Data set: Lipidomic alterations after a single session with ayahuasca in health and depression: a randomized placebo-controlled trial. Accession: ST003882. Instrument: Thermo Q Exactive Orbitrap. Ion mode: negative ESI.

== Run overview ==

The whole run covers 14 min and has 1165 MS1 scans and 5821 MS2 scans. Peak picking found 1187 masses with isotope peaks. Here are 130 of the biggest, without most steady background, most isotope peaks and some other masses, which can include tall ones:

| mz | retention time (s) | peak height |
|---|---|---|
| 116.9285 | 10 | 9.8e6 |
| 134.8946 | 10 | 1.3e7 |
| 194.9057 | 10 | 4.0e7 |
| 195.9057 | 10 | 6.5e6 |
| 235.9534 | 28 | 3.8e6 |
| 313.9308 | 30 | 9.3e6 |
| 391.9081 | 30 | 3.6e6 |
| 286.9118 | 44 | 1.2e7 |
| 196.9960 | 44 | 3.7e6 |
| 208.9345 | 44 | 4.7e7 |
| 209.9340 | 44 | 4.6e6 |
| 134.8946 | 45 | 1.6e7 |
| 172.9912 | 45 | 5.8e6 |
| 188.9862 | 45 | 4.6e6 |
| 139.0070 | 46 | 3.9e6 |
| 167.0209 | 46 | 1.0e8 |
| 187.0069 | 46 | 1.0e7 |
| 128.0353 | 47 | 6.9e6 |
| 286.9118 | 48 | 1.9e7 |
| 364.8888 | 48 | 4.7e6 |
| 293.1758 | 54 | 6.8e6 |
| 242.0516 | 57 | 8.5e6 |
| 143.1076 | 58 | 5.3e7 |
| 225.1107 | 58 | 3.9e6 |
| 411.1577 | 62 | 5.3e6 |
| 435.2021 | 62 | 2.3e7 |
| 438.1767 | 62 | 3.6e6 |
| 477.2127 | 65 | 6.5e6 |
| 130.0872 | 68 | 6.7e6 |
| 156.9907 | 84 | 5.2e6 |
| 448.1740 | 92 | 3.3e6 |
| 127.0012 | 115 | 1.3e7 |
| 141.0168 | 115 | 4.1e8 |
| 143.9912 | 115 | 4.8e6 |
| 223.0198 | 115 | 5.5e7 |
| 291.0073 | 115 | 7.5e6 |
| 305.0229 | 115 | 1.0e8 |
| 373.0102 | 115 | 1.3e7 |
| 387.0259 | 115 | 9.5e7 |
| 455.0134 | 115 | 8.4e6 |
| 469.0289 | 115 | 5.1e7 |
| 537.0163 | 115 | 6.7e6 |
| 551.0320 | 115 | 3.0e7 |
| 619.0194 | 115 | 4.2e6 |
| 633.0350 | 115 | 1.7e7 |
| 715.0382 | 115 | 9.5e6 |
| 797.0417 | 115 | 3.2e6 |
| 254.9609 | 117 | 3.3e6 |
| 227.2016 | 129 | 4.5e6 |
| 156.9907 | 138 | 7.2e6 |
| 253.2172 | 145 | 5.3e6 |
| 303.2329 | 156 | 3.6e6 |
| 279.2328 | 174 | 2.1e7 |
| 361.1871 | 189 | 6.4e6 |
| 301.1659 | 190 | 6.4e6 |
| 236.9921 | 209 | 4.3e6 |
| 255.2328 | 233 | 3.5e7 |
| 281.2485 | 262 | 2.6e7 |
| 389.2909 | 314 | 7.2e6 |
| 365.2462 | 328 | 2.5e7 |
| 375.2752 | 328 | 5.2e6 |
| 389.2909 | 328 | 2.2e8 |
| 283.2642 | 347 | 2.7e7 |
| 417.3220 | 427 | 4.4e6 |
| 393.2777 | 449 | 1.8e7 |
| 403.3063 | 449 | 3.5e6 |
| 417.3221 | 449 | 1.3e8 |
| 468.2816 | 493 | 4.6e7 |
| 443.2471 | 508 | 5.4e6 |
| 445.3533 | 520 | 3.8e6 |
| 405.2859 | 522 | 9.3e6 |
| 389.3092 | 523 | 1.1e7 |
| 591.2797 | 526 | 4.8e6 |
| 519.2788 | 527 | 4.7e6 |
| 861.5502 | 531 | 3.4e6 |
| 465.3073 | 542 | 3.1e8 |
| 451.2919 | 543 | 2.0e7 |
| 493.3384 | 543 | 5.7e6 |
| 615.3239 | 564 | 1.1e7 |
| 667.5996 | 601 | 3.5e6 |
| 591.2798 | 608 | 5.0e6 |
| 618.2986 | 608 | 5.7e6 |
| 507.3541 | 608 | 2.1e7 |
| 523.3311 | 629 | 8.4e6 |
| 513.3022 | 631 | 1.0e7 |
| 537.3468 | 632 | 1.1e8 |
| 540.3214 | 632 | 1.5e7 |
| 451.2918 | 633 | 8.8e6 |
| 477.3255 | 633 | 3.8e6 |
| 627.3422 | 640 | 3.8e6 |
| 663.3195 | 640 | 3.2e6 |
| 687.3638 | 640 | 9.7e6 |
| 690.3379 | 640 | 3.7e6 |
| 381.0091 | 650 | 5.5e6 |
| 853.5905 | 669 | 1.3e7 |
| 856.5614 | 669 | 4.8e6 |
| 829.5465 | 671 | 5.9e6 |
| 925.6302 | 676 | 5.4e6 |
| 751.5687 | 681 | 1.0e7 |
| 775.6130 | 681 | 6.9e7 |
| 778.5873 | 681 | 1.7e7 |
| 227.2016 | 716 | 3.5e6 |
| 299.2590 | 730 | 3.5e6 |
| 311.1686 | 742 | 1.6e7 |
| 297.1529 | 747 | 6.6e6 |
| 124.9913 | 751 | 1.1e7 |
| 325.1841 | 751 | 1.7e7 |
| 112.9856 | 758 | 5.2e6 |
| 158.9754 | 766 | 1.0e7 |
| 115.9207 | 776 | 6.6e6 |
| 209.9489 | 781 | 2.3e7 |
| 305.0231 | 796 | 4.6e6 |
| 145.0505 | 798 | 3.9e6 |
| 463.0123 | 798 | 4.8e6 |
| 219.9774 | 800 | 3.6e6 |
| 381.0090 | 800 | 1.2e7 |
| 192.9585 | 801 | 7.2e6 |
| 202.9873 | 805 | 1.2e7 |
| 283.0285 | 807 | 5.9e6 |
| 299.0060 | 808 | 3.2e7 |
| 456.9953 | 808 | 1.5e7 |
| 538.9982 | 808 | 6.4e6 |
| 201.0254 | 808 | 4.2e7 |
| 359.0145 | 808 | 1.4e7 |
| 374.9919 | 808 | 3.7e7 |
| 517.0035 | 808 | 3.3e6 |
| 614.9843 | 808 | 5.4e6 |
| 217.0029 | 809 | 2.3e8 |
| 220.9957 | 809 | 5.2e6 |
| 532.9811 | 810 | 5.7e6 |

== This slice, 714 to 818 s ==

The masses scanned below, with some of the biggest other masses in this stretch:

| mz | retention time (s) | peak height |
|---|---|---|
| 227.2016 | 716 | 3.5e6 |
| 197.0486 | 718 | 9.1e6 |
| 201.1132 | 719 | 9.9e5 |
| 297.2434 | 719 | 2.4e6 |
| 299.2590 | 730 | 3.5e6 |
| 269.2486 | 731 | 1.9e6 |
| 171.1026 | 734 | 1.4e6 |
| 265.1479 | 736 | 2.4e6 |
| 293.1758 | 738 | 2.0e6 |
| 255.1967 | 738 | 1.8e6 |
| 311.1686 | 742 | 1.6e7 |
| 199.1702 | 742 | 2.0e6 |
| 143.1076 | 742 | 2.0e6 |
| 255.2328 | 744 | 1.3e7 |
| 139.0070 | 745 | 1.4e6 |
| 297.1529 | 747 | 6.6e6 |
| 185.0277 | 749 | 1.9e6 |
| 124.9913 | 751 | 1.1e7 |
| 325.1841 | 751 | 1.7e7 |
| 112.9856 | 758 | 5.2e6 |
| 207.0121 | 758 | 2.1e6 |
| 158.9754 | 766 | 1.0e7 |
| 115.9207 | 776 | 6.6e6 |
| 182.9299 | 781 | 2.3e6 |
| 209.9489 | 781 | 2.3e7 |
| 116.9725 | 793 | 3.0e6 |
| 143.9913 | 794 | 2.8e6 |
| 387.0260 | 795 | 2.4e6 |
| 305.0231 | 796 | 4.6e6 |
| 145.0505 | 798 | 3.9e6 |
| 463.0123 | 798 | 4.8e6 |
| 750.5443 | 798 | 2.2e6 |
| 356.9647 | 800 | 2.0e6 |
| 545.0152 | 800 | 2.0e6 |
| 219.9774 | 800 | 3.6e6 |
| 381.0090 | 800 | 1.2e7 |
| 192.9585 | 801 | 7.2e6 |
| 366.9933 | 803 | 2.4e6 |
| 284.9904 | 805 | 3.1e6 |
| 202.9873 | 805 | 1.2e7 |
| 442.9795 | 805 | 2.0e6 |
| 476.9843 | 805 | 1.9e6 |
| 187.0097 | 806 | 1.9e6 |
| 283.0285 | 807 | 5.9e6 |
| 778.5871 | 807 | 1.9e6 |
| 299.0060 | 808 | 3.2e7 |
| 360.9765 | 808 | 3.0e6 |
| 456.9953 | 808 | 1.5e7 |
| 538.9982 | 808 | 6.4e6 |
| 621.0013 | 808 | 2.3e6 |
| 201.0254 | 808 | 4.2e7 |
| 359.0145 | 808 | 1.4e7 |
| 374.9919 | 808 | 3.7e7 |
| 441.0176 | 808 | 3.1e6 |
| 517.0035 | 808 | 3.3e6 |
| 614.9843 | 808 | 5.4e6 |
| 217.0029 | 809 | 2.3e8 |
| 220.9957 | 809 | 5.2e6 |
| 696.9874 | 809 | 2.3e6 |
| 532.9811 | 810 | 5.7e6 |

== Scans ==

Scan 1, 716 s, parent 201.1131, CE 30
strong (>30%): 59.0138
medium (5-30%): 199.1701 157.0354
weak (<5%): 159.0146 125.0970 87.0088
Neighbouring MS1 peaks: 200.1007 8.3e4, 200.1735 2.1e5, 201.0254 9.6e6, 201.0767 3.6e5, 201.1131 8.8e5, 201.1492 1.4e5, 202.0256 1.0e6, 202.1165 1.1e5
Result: Ion formula C10H17O4-; adduct and structure open. Confidence 1.00.
Fragment ions: 59.0138: C2H3O2- (loss of C8H14O2); 125.0970: C8H13O- (loss of C2H4O3)

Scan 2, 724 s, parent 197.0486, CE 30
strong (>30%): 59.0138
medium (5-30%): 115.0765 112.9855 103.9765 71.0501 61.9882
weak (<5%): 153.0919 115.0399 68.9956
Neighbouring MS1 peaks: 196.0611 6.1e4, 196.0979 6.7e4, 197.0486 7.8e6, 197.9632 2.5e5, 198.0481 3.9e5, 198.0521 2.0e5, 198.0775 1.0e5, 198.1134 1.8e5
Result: Candidate ion formulas, none certain: C6H13O5S-, score 0.62. If C6H13O5S-: assigned product ions: 115.0765 C6H11O2-, 115.0399 C5H7O3-, 71.0501 C4H7O-, 59.0138 C2H3O2-. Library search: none.

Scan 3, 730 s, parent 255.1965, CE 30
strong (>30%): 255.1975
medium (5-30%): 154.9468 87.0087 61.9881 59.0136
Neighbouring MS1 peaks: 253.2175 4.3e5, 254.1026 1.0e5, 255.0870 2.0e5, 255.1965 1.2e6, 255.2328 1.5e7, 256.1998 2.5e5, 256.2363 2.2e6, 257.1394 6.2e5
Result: Ion formula C15H27O3-; adduct and structure open. Confidence 0.91.
Fragment ions: 59.0136: C2H3O2- (loss of C13H24O); 87.0087: C3H3O3- (loss of C12H24); 255.1975: C15H27O3- precursor

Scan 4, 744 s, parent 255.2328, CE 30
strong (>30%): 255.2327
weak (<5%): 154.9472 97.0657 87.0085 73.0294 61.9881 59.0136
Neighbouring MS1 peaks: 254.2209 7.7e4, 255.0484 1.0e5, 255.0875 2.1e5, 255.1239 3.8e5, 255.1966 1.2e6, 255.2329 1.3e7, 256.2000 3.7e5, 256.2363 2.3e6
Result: Ion formula C16H31O2-; adduct and structure open. Confidence 0.99. Likely class: Fatty Acyls.
Fragment ions: 59.0136: C2H3O2- (loss of C14H28); 73.0294: C3H5O2- (loss of C13H26); 97.0657: C6H9O- (loss of C10H22O); 255.2327: C16H31O2- precursor

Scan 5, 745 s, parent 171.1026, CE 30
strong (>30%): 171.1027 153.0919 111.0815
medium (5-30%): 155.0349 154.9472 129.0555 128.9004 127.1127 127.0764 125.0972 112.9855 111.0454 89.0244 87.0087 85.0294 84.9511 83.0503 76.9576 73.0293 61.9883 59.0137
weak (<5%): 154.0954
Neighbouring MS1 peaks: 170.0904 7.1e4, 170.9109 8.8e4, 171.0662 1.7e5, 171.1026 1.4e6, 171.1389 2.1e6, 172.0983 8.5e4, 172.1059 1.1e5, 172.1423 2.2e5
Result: Ion formula C9H15O3-; adduct and structure open. Confidence 0.92.
Fragment ions: 59.0137: C2H3O2- (loss of C7H12O); 73.0293: C3H5O2- (loss of C6H10O); 83.0503: C5H7O- (loss of C4H8O2); 85.0294: C4H5O2- (loss of C5H10O); 87.0087: C3H3O3- (loss of C6H12); 89.0244: C3H5O3- (loss of C6H10); 111.0454: C6H7O2- (loss of C3H8O); 111.0815: C7H11O- (loss of C2H4O2); 125.0972: C8H13O- (loss of CH2O2); 127.0764: C7H11O2- (loss of C2H4O); 127.1127: C8H15O- (loss of CO2); 129.0555: C6H9O3- (loss of C3H6); 153.0919: C9H13O2- (loss of H2O); 171.1027: C9H15O3- precursor

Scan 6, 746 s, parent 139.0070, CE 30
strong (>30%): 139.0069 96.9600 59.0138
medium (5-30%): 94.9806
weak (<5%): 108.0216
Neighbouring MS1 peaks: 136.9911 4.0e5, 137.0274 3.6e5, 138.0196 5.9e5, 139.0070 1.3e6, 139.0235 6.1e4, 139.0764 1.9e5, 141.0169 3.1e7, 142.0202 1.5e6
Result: Ion C3H7O4S-, likely [M-H]- of C3H8O4S; structure open. Confidence 0.90.
Fragment ions: 59.0138: C2H3O2- (loss of CH4O2S); 94.9806: CH3O3S- (loss of C2H4O); 96.9600: HO4S- (loss of C3H6); 139.0069: C3H7O4S- precursor

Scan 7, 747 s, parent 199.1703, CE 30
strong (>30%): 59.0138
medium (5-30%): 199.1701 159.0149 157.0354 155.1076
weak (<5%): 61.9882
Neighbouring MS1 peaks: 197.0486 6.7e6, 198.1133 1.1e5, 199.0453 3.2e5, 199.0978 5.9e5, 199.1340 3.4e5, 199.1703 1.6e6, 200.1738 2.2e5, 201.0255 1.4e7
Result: Ion C12H23O2-, likely [M-H]- of C12H24O2; structure open. Confidence 0.99.
Fragment ions: 59.0138: C2H3O2- (loss of C10H20); 155.1076: C9H15O2- (loss of C3H8); 199.1701: C12H23O2- precursor
Structure candidates for C12H24O2 [M-H]-, most likely first: Decyl acetate, CCCCCCCCCCOC(C)=O (30%); Methyl undecanoate, CCCCCCCCCCC(=O)OC (5%); Ethyl decanoate, CCCCCCCCCC(=O)OCC (4%); Octyl isobutyrate, CCCCCCCCOC(=O)C(C)C (3%); something else (58%)

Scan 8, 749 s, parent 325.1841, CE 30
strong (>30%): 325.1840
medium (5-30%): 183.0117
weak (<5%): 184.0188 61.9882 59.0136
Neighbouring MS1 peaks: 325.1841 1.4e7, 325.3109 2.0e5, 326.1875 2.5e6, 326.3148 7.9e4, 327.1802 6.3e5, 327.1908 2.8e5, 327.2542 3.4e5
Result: Ion C18H29O3S-, likely [M-H]- of C18H30O3S; structure open. Confidence 0.98.
Fragment ions: 59.0136: C2H3O2-; 183.0117: C8H7O3S- (loss of C10H22); 325.1840: C18H29O3S- precursor
Structure candidates for C18H30O3S [M-H]-, most likely first: 4-dodecan-3-ylbenzenesulfonic acid, CCCCCCCCCC(CC)c1ccc(S(=O)(=O)O)cc1 (17%); 4-dodecan-2-ylbenzenesulfonic acid, CCCCCCCCCCC(C)c1ccc(S(=O)(=O)O)cc1 (11%); Dodecylbenzenesulfonic acid, CCCCCCCCCCCCc1ccc(S(=O)(=O)O)cc1 (11%); 4-dodecan-4-ylbenzenesulfonic acid, CCCCCCCCC(CCC)c1ccc(S(=O)(=O)O)cc1 (4%); 4-dodecan-5-ylbenzenesulfonic acid, CCCCCCCC(CCCC)c1ccc(S(=O)(=O)O)cc1 (3%); something else (54%)

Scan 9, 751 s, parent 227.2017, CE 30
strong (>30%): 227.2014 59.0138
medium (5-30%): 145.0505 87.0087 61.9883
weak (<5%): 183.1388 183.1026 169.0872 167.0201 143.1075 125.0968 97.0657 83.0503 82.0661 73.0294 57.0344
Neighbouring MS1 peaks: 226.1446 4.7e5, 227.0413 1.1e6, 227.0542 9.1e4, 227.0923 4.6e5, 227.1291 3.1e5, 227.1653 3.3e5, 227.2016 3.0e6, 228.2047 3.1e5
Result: Ion formula C14H27O2-; adduct and structure open. Confidence 0.99.
Fragment ions: 57.0344: C3H5O- (loss of C11H22O); 59.0138: C2H3O2- (loss of C12H24); 73.0294: C3H5O2- (loss of C11H22); 125.0968: C8H13O- (loss of C6H14O); 183.1388: C11H19O2- (loss of C3H8); 227.2014: C14H27O2- precursor

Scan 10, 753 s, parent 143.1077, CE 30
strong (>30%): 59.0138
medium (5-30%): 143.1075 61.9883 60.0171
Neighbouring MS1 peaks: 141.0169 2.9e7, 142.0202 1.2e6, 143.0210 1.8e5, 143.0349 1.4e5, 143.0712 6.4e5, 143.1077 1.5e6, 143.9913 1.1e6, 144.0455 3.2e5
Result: Ion formula C8H15O2-; adduct and structure open. Confidence 0.99.
Fragment ions: 59.0138: C2H3O2- (loss of C6H12); 143.1075: C8H15O2- precursor

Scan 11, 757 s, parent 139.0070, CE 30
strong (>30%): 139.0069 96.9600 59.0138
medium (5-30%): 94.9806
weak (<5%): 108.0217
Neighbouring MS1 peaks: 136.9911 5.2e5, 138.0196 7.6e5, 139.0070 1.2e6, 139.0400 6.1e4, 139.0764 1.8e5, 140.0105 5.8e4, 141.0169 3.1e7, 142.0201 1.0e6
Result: Ion C3H7O4S-, likely [M-H]- of C3H8O4S; structure open. Confidence 0.90.
Fragment ions: 59.0138: C2H3O2- (loss of CH4O2S); 94.9806: CH3O3S- (loss of C2H4O); 96.9600: HO4S- (loss of C3H6); 139.0069: C3H7O4S- precursor

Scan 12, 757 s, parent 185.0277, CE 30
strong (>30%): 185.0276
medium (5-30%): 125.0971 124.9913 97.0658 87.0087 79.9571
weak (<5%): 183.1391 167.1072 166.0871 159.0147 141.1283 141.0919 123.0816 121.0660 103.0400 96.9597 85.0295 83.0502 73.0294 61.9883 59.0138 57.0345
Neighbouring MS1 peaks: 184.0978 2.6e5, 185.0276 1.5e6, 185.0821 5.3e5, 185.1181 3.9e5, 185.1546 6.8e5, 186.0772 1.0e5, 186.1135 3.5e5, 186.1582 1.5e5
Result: Ion formula C8H9O3S-; adduct and structure open. Confidence 0.96. Likely class: Benzene and substituted derivatives.
Fragment ions: 57.0345: C3H5O- (loss of C5H4O2S); 59.0138: C2H3O2- (loss of C6H6OS); 73.0294: C3H5O2- (loss of C5H4OS); 83.0502: C5H7O- (loss of C3H2O2S); 85.0295: C4H5O2- (loss of C4H4OS); 87.0087: C3H3O3- (loss of C5H6S); 97.0658: C6H9O- (loss of C2O2S); 103.0400: C4H7O3- (loss of C4H2S); 121.0660: C8H9O- (loss of O2S); 185.0276: C8H9O3S- precursor

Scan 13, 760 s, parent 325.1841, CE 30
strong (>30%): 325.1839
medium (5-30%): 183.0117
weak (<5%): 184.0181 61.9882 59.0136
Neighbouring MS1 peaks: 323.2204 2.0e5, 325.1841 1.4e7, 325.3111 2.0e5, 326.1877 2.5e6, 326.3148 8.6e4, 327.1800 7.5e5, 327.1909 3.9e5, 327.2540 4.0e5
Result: Ion C18H29O3S-, likely [M-H]- of C18H30O3S; structure open. Confidence 0.98.
Fragment ions: 59.0136: C2H3O2-; 183.0117: C8H7O3S- (loss of C10H22); 325.1839: C18H29O3S- precursor
Structure candidates for C18H30O3S [M-H]-, most likely first: 4-dodecan-3-ylbenzenesulfonic acid, CCCCCCCCCC(CC)c1ccc(S(=O)(=O)O)cc1 (17%); 4-dodecan-2-ylbenzenesulfonic acid, CCCCCCCCCCC(C)c1ccc(S(=O)(=O)O)cc1 (11%); Dodecylbenzenesulfonic acid, CCCCCCCCCCCCc1ccc(S(=O)(=O)O)cc1 (11%); 4-dodecan-4-ylbenzenesulfonic acid, CCCCCCCCC(CCC)c1ccc(S(=O)(=O)O)cc1 (4%); 4-dodecan-5-ylbenzenesulfonic acid, CCCCCCCC(CCCC)c1ccc(S(=O)(=O)O)cc1 (3%); something else (54%)

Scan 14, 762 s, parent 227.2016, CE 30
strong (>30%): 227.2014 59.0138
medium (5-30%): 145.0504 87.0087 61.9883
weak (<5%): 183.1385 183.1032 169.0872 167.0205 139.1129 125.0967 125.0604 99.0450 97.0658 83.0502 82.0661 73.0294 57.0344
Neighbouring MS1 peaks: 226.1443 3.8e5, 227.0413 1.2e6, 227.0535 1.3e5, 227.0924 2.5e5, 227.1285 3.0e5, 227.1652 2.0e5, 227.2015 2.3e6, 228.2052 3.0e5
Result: Ion formula C14H27O2-; adduct and structure open. Confidence 0.98.
Fragment ions: 59.0138: C2H3O2- (loss of C12H24); 73.0294: C3H5O2- (loss of C11H22); 183.1385: C11H19O2- (loss of C3H8); 227.2014: C14H27O2- precursor

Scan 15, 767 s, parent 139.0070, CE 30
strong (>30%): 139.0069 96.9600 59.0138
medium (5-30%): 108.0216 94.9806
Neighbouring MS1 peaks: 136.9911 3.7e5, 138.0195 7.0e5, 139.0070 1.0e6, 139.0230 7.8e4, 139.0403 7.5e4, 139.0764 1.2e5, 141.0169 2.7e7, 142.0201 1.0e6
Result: Ion C3H7O4S-, likely [M-H]- of C3H8O4S; structure open. Confidence 0.90.
Fragment ions: 59.0138: C2H3O2- (loss of CH4O2S); 94.9806: CH3O3S- (loss of C2H4O); 96.9600: HO4S- (loss of C3H6); 139.0069: C3H7O4S- precursor

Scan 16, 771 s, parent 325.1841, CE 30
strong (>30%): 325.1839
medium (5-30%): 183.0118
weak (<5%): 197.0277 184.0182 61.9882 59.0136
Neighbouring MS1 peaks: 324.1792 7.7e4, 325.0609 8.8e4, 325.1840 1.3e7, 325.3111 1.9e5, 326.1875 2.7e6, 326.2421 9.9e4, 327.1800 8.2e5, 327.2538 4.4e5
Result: Ion formula C18H29O3S-; adduct and structure open. Confidence 1.00.
Fragment ions: 59.0136: C2H3O2-; 183.0118: C8H7O3S- (loss of C10H22); 197.0277: C9H9O3S- (loss of C9H20); 325.1839: C18H29O3S- precursor

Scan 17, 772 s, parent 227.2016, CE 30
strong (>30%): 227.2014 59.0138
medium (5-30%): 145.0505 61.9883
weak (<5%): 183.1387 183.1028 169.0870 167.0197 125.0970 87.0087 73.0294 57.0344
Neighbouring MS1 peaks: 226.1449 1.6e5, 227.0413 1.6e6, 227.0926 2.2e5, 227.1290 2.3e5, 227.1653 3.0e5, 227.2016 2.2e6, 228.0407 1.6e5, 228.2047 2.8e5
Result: Ion formula C14H27O2-; adduct and structure open. Confidence 1.00.
Fragment ions: 59.0138: C2H3O2- (loss of C12H24); 227.2014: C14H27O2- precursor

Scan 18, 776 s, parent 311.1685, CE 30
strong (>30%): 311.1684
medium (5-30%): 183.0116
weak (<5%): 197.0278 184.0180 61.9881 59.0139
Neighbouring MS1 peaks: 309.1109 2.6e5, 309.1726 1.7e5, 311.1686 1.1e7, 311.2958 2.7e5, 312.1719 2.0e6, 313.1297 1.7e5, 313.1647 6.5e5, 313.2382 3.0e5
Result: Ion formula C17H27O3S-; adduct and structure open. Confidence 0.98.
Fragment ions: 59.0139: C2H3O2-; 183.0116: C8H7O3S- (loss of C9H20); 197.0278: C9H9O3S- (loss of C8H18); 311.1684: C17H27O3S- precursor

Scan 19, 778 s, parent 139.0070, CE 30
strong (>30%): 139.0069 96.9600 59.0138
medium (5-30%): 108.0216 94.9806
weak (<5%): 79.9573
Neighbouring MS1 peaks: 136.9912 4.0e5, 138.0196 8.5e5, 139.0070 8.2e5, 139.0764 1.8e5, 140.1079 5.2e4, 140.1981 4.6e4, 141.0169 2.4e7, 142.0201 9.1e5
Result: Ion C3H7O4S-, likely [M-H]- of C3H8O4S; structure open. Confidence 0.90.
Fragment ions: 59.0138: C2H3O2- (loss of CH4O2S); 94.9806: CH3O3S- (loss of C2H4O); 96.9600: HO4S- (loss of C3H6); 139.0069: C3H7O4S- precursor

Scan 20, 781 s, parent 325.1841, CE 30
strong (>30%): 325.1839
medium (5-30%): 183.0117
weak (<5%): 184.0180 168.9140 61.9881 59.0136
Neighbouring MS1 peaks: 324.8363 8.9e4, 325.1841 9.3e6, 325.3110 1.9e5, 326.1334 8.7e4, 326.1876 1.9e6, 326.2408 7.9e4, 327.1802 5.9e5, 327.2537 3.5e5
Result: Ion formula C18H29O3S-; adduct and structure open. Confidence 0.92.
Fragment ions: 59.0136: C2H3O2-; 183.0117: C8H7O3S- (loss of C10H22); 325.1839: C18H29O3S- precursor

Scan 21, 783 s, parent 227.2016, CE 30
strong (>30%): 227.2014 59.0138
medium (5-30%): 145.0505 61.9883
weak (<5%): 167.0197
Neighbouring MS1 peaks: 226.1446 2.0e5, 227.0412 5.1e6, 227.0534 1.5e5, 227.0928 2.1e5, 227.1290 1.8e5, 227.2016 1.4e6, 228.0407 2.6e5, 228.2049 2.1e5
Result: Ion formula C14H27O2-; adduct and structure open. Confidence 1.00.
Fragment ions: 59.0138: C2H3O2- (loss of C12H24); 227.2014: C14H27O2- precursor

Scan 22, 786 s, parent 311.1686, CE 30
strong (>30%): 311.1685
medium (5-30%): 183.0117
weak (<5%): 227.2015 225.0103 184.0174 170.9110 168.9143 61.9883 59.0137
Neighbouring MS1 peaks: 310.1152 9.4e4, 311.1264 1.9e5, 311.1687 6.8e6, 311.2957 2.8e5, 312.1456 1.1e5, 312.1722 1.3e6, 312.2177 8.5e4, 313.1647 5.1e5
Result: Ion formula C17H27O3S-; adduct and structure open. Confidence 0.97.
Fragment ions: 59.0137: C2H3O2-; 183.0117: C8H7O3S- (loss of C9H20); 311.1685: C17H27O3S- precursor

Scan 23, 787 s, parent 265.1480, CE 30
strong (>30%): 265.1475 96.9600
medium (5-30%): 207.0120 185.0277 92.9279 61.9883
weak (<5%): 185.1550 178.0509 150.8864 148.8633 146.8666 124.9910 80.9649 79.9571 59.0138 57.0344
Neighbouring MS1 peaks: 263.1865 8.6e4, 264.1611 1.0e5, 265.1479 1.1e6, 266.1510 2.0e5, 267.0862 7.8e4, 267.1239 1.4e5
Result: Ion formula C12H25O4S-; adduct and structure open. Confidence 0.99.
Fragment ions: 59.0138: C2H3O2-; 80.9649: HO3S- (loss of C12H24O); 96.9600: HO4S- (loss of C12H24); 124.9910: C2H5O4S- (loss of C10H20); 265.1475: C12H25O4S- precursor

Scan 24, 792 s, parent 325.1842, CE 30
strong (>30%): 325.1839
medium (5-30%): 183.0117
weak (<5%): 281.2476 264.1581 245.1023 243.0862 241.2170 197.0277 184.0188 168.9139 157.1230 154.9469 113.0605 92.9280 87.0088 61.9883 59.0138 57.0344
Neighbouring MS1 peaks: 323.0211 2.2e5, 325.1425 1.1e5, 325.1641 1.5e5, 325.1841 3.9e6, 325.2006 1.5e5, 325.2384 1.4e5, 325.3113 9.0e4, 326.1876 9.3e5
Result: Ion formula C18H29O3S-; adduct and structure open. Confidence 0.94.
Fragment ions: 57.0344: C3H5O-; 59.0138: C2H3O2-; 87.0088: C3H3O3-; 113.0605: C6H9O2-; 157.1230: C9H17O2- (loss of C9H12OS); 183.0117: C8H7O3S- (loss of C10H22); 197.0277: C9H9O3S- (loss of C9H20); 325.1839: C18H29O3S- precursor

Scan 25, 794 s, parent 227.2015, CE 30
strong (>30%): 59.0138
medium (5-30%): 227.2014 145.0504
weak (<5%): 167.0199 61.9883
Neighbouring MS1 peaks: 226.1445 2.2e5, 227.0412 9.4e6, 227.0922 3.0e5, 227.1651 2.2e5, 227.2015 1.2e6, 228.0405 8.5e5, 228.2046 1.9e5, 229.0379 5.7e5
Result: Ion formula C14H27O2-; adduct and structure open. May be an in-source fragment. Confidence 1.00.
Fragment ions: 59.0138: C2H3O2- (loss of C12H24); 227.2014: C14H27O2- precursor

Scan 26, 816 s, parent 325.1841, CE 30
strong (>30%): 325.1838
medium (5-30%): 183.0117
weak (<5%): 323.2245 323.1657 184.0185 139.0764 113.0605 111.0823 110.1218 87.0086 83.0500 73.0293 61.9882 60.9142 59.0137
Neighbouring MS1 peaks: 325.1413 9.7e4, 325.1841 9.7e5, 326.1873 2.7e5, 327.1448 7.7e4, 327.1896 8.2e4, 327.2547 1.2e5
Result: Ion formula C18H29O3S-; adduct and structure open. Confidence 0.94. Likely class: Benzene and substituted derivatives.
Fragment ions: 59.0137: C2H3O2-; 73.0293: C3H5O2-; 83.0500: C5H7O-; 87.0086: C3H3O3-; 111.0823: C7H11O-; 113.0605: C6H9O2-; 139.0764: C8H11O2- (loss of C10H18OS); 183.0117: C8H7O3S- (loss of C10H22); 325.1838: C18H29O3S- precursor

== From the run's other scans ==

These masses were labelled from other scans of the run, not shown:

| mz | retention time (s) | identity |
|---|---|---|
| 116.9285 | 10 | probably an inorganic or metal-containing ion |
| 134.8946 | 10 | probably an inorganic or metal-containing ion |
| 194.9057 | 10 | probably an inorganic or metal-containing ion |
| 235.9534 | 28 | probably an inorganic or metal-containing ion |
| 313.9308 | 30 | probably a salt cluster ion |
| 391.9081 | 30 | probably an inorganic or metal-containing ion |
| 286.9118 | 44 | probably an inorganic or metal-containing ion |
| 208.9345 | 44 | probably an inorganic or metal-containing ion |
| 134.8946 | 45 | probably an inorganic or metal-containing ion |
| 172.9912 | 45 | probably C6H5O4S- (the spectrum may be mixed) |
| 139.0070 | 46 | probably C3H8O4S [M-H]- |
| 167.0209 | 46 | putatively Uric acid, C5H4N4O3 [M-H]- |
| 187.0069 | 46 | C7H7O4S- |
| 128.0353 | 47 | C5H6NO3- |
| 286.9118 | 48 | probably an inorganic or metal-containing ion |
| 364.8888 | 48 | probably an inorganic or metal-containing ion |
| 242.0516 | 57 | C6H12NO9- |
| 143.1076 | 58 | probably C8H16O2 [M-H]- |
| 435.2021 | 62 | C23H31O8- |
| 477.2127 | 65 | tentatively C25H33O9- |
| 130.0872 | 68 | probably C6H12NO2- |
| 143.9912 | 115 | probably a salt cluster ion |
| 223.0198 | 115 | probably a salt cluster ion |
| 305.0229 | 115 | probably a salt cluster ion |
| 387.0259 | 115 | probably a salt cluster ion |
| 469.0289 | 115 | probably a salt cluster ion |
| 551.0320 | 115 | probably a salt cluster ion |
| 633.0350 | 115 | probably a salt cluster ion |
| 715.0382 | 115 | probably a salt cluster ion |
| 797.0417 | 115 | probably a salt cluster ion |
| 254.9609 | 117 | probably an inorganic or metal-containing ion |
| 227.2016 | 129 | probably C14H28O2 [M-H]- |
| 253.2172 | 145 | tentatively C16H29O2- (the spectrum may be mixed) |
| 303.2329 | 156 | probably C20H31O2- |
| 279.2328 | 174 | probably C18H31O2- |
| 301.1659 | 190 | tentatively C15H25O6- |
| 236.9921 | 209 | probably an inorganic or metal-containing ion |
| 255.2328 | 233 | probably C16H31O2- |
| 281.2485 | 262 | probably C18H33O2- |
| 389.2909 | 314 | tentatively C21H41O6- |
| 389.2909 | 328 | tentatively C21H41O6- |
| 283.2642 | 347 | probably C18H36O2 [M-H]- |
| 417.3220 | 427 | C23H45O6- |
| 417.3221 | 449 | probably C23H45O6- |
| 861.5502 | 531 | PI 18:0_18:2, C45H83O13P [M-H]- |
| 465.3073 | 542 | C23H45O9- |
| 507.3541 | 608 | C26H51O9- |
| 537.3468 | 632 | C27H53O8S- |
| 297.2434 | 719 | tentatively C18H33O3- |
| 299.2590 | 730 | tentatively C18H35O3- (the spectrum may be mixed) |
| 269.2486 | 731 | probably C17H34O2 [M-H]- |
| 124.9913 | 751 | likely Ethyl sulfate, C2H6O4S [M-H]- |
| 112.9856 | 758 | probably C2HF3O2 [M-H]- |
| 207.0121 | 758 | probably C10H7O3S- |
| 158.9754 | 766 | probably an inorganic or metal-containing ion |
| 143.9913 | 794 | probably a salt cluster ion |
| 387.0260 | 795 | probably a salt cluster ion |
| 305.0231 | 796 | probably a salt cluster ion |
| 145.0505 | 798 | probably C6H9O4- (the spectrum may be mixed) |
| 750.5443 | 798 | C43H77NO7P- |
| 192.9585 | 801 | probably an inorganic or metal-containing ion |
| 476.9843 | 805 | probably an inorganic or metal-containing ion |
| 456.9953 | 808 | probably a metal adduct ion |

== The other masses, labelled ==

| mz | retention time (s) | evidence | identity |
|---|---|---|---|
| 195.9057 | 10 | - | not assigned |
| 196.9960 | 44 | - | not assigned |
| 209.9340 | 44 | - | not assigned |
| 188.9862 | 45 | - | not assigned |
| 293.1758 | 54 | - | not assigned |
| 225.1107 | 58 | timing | probably [M-H+CH3COONa]- of the molecule that gives 143.1076 (C8H16O2) |
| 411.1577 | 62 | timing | probably [M+Cl]- of the molecule that gives 435.2021 (C21H28O6) |
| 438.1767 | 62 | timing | probably [M+NO3]- of the molecule that gives 435.2021 (C21H28O6) |
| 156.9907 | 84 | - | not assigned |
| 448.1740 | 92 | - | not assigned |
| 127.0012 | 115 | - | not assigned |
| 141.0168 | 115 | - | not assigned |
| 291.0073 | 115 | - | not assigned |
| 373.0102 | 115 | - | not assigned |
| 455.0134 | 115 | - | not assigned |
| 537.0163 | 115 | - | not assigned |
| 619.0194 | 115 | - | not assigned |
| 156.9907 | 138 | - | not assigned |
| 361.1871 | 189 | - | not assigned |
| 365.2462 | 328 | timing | probably [M+Cl]- of the molecule that gives 389.2909 (tentatively C19H38O4) |
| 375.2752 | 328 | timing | probably [M+HCOO]- of the molecule that gives 389.2909 (tentatively C19H38O4) |
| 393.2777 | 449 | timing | probably [M+Cl]- of the molecule that gives 417.3221 (C21H42O4) |
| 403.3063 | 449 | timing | probably [M+HCOO]- of the molecule that gives 417.3221 (C21H42O4) |
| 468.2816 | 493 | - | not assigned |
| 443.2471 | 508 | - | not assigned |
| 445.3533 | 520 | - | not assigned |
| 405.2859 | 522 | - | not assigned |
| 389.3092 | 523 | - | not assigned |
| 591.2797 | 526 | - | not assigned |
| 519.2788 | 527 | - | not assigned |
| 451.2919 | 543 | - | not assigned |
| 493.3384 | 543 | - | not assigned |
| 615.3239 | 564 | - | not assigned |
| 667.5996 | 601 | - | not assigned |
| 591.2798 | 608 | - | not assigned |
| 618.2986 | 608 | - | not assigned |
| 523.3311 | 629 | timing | probably [M+HCOO]- of the molecule that gives 537.3468 (C25H50O6S) |
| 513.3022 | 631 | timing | probably [M+Cl]- of the molecule that gives 537.3468 (C25H50O6S) |
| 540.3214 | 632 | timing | probably [M+NO3]- of the molecule that gives 537.3468 (C25H50O6S) |
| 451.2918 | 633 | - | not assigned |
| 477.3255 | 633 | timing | probably [M-H]- of the molecule that gives 537.3468 (C25H50O6S) |
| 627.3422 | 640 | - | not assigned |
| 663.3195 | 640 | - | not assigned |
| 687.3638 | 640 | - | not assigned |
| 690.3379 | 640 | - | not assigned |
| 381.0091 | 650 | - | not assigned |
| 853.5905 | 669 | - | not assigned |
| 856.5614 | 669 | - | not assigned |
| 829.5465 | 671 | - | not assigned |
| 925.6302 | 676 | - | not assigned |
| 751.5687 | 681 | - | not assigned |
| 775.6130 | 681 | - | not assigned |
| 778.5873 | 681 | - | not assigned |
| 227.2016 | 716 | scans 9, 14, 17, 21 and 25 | C14H27O2- |
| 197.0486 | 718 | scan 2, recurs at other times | not assigned (perhaps background, or a peak's tail) |
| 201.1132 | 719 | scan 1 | C10H17O4- |
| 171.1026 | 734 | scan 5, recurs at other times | C9H15O3- (perhaps background, or a peak's tail) |
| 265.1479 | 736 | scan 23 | C12H25O4S- |
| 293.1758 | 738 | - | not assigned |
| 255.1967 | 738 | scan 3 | C15H27O3- |
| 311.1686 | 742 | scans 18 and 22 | C17H27O3S- |
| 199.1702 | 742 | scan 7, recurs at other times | probably C12H24O2 [M-H]- (perhaps background, or a peak's tail) |
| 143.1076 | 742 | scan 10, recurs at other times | C8H15O2- (perhaps background, or a peak's tail) |
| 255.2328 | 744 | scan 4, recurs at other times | C16H31O2- (perhaps background, or a peak's tail) |
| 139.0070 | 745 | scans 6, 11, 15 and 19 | probably C3H8O4S [M-H]- |
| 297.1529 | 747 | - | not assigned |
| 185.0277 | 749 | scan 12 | C8H9O3S- |
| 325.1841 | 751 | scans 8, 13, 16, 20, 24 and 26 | probably C18H30O3S [M-H]- |
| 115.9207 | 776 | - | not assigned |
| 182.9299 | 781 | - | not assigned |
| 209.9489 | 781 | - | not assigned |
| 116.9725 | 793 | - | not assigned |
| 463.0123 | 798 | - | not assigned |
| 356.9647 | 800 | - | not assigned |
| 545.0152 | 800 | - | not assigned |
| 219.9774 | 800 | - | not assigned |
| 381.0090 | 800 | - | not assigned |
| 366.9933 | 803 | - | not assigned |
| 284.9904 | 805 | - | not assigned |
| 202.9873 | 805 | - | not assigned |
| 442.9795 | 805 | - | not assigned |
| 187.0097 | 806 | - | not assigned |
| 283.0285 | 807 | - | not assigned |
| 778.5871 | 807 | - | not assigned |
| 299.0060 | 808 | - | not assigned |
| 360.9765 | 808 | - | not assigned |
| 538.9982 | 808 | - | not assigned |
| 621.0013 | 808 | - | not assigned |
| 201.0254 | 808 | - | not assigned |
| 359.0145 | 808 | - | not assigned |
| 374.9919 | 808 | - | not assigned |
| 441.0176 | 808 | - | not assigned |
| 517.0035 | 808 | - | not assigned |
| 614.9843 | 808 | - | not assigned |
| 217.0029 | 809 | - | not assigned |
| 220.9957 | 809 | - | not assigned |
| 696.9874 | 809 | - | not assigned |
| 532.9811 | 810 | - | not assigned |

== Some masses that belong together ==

- At 58 s, 2 masses probably come from one molecule, C8H16O2: 143.1076 [M-H]- and 225.1107 [M-H+CH3COONa]-.
- At 62 s, 3 masses probably come from one molecule, C21H28O6: 435.2021 [M+CH3COO]-, 411.1577 [M+Cl]- and 438.1767 [M+NO3]-.
- At 328 s, 3 masses probably come from one molecule, C19H38O4: 389.2909 [M+CH3COO]-, 375.2752 [M+HCOO]- and 365.2462 [M+Cl]-.
- At 449 s, 3 masses probably come from one molecule, C21H42O4: 417.3221 [M+CH3COO]-, 403.3063 [M+HCOO]- and 393.2777 [M+Cl]-.
- At 632 s, 5 masses probably come from one molecule, C25H50O6S: 537.3468 [M+CH3COO]-, 477.3255 [M-H]-, 523.3311 [M+HCOO]-, 513.3022 [M+Cl]- and 540.3214 [M+NO3]-.